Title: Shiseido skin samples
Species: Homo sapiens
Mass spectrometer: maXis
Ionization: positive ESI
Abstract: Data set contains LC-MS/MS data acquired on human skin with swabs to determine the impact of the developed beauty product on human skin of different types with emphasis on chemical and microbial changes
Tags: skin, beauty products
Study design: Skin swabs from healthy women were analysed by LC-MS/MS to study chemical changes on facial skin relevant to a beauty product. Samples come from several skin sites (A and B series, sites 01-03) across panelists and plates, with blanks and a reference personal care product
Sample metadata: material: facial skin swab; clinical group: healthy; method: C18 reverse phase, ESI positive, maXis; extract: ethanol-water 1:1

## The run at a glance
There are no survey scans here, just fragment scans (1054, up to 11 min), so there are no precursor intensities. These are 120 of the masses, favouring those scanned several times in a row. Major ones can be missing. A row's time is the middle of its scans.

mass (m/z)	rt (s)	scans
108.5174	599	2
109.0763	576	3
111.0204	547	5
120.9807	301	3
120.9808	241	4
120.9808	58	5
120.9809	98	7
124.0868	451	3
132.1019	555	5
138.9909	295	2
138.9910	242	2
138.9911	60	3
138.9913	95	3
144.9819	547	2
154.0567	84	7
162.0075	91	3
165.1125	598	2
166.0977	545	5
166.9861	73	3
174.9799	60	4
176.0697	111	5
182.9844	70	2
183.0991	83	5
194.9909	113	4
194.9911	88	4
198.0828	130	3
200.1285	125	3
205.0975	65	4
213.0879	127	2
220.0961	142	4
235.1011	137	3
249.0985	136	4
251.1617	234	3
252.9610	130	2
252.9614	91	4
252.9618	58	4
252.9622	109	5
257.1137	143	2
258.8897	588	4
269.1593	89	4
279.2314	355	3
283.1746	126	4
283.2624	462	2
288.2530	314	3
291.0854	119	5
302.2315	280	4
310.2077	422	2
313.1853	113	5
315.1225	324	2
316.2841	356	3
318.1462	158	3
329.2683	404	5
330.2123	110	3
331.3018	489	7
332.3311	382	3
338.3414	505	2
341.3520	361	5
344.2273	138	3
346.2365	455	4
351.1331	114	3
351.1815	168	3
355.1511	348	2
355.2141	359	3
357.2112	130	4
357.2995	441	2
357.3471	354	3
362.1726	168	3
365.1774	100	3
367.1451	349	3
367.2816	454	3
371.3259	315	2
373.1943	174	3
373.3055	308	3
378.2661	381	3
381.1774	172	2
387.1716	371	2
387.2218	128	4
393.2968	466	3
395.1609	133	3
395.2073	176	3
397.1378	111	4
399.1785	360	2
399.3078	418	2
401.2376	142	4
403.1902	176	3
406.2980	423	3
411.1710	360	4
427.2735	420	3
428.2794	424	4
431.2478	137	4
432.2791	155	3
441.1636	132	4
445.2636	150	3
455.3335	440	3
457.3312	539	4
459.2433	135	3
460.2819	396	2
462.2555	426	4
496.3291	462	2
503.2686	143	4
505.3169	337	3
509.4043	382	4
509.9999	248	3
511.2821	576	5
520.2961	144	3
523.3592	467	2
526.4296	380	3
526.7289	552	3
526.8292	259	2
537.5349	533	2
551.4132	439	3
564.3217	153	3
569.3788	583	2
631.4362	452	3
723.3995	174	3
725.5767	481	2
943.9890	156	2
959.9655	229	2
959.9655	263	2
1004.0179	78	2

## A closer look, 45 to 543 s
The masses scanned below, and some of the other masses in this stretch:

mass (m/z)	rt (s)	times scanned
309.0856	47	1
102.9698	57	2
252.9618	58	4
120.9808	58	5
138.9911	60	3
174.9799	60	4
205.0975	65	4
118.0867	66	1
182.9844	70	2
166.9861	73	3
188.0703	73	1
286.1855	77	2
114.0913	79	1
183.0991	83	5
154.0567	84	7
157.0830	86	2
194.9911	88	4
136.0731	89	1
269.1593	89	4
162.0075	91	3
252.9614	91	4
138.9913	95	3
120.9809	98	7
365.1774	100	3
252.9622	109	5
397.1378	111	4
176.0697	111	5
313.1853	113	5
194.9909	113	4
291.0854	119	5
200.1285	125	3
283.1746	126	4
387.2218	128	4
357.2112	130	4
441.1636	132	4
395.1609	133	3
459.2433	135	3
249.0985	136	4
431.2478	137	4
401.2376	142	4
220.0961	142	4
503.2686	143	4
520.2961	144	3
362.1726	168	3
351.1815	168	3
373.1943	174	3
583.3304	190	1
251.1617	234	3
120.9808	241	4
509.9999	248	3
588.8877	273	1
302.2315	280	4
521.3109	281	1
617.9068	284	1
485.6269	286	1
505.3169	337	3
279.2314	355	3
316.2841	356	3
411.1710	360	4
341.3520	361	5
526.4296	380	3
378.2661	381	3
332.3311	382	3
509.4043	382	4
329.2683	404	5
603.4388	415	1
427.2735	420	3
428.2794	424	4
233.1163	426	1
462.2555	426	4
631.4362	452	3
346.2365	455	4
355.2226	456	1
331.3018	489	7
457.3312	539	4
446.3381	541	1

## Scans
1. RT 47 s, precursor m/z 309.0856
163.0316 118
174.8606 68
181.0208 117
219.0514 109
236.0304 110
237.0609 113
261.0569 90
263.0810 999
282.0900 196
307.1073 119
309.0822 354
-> Mass differences fit CH2O2 to 263.0810. Likely formula C17H12N2O4 ([M+H]+, ion C17H13N2O4+). A better scan would help confirm this.
Possible structures for C17H12N2O4 [M+H]+ (probability): Flazin, O=C(O)c1cc2c([nH]c3ccccc32)c(-c2ccc(CO)o2)n1: 40% | something else: 60%

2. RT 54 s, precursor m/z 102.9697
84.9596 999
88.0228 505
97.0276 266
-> Reads as inorganic or metal-containing ion. A better scan would help confirm this.

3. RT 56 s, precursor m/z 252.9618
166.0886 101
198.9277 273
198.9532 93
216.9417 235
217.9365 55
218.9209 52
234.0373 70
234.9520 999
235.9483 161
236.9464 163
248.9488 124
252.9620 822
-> Reads as inorganic or metal-containing ion.

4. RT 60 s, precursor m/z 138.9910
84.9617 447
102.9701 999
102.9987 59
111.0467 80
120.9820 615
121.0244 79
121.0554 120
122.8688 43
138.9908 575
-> Likely calcium adduct ion: CaCH7O5+.

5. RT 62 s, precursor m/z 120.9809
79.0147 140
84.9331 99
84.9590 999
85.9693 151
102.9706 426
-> Mass differences fit H2O to 102.9706, 2 H2O to 84.9590.

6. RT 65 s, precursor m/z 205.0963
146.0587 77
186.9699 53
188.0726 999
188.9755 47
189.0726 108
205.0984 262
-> [M+H]+ of C11H12N2O2; best candidate, uncertain: Tryptophan, NC(Cc1c[nH]c2ccccc12)C(=O)O. Likely class: Indoles and derivatives. A better scan would help confirm this.
Possible structures for C11H12N2O2 [M+H]+ (probability): Tryptophan, NC(Cc1c[nH]c2ccccc12)C(=O)O: 70% | 2-(1H-indol-3-ylmethylamino)acetic acid, O=C(O)CNCc1c[nH]c2ccccc12: 4% | something else: 26%

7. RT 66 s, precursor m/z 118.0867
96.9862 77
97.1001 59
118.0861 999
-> Tentative composition C5H12NO2+. A better scan would help confirm this.

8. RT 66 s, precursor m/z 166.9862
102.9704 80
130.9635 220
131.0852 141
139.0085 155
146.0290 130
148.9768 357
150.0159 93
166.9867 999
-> Reads as inorganic or metal-containing ion. A better scan would help confirm this.

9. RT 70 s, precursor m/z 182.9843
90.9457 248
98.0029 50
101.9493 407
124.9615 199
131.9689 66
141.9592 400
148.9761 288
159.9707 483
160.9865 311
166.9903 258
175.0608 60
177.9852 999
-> Reads as inorganic or metal-containing ion. A better scan would help confirm this.

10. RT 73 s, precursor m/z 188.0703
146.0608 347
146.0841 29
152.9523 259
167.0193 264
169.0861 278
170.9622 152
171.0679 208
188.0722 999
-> Mass differences fit C2H2O to 146.0608. Tentative composition C11H10NO2+.

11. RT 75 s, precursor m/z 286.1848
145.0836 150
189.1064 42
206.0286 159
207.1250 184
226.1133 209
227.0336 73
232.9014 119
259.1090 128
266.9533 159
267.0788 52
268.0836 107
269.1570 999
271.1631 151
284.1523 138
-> Mass differences fit NH3 to 269.1570. Composition C11H28NO7+; not identified further. A better scan would help confirm this.

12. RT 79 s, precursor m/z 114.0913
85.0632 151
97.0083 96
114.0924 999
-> Composition C6H12NO+; not identified further. A better scan would help confirm this.

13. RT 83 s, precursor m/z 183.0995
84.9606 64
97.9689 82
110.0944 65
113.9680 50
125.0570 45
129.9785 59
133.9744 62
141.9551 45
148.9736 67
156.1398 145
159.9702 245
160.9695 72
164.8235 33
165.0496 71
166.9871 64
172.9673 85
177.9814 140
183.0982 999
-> Reads as inorganic or metal-containing ion. A better scan would help confirm this.

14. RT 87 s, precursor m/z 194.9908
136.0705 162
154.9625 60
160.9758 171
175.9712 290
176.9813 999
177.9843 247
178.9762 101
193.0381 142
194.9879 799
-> Mass differences fit H2O to 176.9813. Composition C6H4NaO6+; not identified further. A better scan would help confirm this.
Possible structures for C6H4O6 [M+Na]+ (probability): Tetrahydroxyquinone, O=C1C(O)=C(O)C(=O)C(O)=C1O: 13% | 3,5-dihydroxy-4-oxo-4H-pyran-2-carboxylic acid, O=C(O)c1occ(O)c(=O)c1O: 8% | something else: 79%

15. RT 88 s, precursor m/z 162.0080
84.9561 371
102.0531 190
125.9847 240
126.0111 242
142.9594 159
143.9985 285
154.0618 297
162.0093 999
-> Reads as inorganic or metal-containing ion. A better scan would help confirm this.

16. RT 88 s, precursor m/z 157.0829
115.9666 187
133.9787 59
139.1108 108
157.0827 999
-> Tentative composition C6H14NaO3+. A better scan would help confirm this.

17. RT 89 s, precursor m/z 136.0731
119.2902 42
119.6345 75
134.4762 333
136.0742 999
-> Tentative composition C6H11NNaO+. This ion alone may not settle the call.

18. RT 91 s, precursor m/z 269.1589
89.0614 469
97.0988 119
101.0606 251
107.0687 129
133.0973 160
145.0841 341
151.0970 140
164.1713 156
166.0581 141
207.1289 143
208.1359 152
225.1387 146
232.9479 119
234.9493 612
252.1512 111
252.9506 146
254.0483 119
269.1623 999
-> Tentative composition C11H25O7+. A better scan would help confirm this. Much of the strong signal is not assigned to this ion.

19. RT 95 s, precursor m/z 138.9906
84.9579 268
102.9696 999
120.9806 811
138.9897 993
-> Likely calcium adduct ion: CaCH7O5+. A better scan would help confirm this.

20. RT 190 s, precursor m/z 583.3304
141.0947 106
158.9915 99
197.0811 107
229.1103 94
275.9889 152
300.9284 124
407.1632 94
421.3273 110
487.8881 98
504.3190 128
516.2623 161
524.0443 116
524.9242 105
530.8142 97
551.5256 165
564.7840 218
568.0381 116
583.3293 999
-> Tentative composition C25H52NaO13+. This ion alone may not settle the call.

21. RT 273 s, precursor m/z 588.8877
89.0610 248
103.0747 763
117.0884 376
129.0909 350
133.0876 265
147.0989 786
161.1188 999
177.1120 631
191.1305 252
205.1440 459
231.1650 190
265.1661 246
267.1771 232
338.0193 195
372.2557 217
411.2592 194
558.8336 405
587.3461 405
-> Small ions: 89.0610 C4H9O2+. Commonly read as 89.0610 (polyethylene glycol unit), though other structures fit.

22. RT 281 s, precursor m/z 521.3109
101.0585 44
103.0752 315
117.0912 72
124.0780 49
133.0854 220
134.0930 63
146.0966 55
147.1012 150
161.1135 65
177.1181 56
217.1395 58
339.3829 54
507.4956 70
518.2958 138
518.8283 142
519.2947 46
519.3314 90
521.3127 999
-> Unknown.

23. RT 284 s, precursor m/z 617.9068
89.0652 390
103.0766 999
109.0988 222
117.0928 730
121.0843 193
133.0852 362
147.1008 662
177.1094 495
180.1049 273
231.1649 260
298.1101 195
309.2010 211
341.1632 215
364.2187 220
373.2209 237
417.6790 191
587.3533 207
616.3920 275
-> Small ions: 121.0843 C5H13O3+, 117.0928 C6H13O2+.

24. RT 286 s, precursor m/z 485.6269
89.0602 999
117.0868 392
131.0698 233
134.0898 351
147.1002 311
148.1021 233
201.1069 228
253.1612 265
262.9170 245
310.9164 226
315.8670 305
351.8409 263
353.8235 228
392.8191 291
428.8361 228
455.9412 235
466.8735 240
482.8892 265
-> Small ions: 89.0602 C4H9O2+. Commonly read as 89.0602 (polyethylene glycol unit), though other structures fit.

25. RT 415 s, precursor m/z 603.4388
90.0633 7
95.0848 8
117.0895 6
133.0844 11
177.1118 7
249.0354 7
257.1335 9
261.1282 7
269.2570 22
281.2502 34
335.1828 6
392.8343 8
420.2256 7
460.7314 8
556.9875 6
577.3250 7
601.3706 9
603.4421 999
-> Tentative composition C31H64NaO9+. This ion alone may not settle the call.

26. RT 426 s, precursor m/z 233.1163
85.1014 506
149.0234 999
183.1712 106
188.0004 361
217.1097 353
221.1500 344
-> Tentative composition C14H17O3+.

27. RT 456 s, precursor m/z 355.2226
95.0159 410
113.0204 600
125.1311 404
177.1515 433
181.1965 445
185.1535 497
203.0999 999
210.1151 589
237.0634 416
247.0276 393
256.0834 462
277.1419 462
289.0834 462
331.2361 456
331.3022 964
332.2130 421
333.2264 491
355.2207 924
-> Small ions: 125.1311 C9H17+.

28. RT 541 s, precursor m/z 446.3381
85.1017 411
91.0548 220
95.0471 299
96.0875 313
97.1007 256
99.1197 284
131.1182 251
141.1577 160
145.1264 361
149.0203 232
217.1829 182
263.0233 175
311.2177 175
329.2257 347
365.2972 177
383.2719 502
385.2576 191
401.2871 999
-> Small ions: 97.1007 C7H13+, 85.1017 C6H13+.

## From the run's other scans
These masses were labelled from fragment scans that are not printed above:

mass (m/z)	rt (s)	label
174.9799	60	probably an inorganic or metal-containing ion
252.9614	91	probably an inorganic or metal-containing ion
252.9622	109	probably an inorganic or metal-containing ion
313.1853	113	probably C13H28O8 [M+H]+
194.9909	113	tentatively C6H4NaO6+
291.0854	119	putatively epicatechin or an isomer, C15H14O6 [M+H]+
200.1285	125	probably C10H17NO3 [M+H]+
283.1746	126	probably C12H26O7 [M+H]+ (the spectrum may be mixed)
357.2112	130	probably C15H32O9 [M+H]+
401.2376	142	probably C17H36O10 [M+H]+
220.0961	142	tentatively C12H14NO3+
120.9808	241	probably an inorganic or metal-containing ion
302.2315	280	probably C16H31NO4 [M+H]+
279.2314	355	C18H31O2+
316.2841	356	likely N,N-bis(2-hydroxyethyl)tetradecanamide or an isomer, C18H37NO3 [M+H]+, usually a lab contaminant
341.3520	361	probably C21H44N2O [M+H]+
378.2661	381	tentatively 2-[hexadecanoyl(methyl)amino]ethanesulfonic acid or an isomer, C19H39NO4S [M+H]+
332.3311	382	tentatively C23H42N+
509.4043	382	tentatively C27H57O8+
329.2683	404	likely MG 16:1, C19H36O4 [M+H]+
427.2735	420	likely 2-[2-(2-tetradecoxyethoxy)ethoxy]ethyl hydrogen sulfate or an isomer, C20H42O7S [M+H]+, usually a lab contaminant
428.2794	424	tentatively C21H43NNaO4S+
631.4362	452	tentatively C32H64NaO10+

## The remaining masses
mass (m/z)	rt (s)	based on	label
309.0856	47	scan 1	probably C17H12N2O4 [M+H]+
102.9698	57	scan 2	probably an inorganic or metal-containing ion
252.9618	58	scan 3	probably an inorganic or metal-containing ion
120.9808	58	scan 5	unknown
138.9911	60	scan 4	probably a calcium adduct ion
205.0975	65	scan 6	tentatively Tryptophan, C11H12N2O2 [M+H]+
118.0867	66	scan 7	tentatively C5H12NO2+
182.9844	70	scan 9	probably an inorganic or metal-containing ion
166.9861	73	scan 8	probably an inorganic or metal-containing ion
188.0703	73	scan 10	tentatively C11H10NO2+
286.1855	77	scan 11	probably C11H28NO7+
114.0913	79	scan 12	probably C6H12NO+
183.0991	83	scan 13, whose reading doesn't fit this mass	unknown
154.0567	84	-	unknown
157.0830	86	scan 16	tentatively C6H14NaO3+
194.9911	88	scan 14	probably C6H4NaO6+
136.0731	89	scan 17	tentatively C6H11NNaO+
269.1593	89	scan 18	tentatively C11H25O7+ (the spectrum may be mixed)
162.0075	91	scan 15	probably an inorganic or metal-containing ion
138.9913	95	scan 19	probably a calcium adduct ion
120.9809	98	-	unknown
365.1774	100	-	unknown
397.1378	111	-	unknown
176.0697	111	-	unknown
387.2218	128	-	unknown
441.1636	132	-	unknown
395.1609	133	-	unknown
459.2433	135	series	probably a PEG-type polymer or detergent, one of a series with steps of C2H4O
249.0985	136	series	probably a PEG-type polymer or detergent, one of a series with steps of C2H4O
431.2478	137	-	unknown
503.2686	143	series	probably a PEG-type polymer or detergent, one of a series with steps of C2H4O
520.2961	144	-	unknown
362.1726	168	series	probably a PEG-type polymer or detergent, one of a series with steps of C2H4O
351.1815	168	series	probably a PEG-type polymer or detergent, one of a series with steps of C2H4O
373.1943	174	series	probably a PEG-type polymer or detergent, one of a series with steps of C2H4O
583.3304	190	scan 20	tentatively C25H52NaO13+
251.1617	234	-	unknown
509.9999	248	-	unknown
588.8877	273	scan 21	unknown
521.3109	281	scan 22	unknown
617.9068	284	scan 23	unknown
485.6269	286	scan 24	unknown
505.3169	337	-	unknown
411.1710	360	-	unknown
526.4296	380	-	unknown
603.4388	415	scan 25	tentatively C31H64NaO9+
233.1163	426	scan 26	tentatively C14H17O3+
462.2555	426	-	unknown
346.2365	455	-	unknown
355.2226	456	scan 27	unknown
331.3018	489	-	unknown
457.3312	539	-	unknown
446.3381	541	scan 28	unknown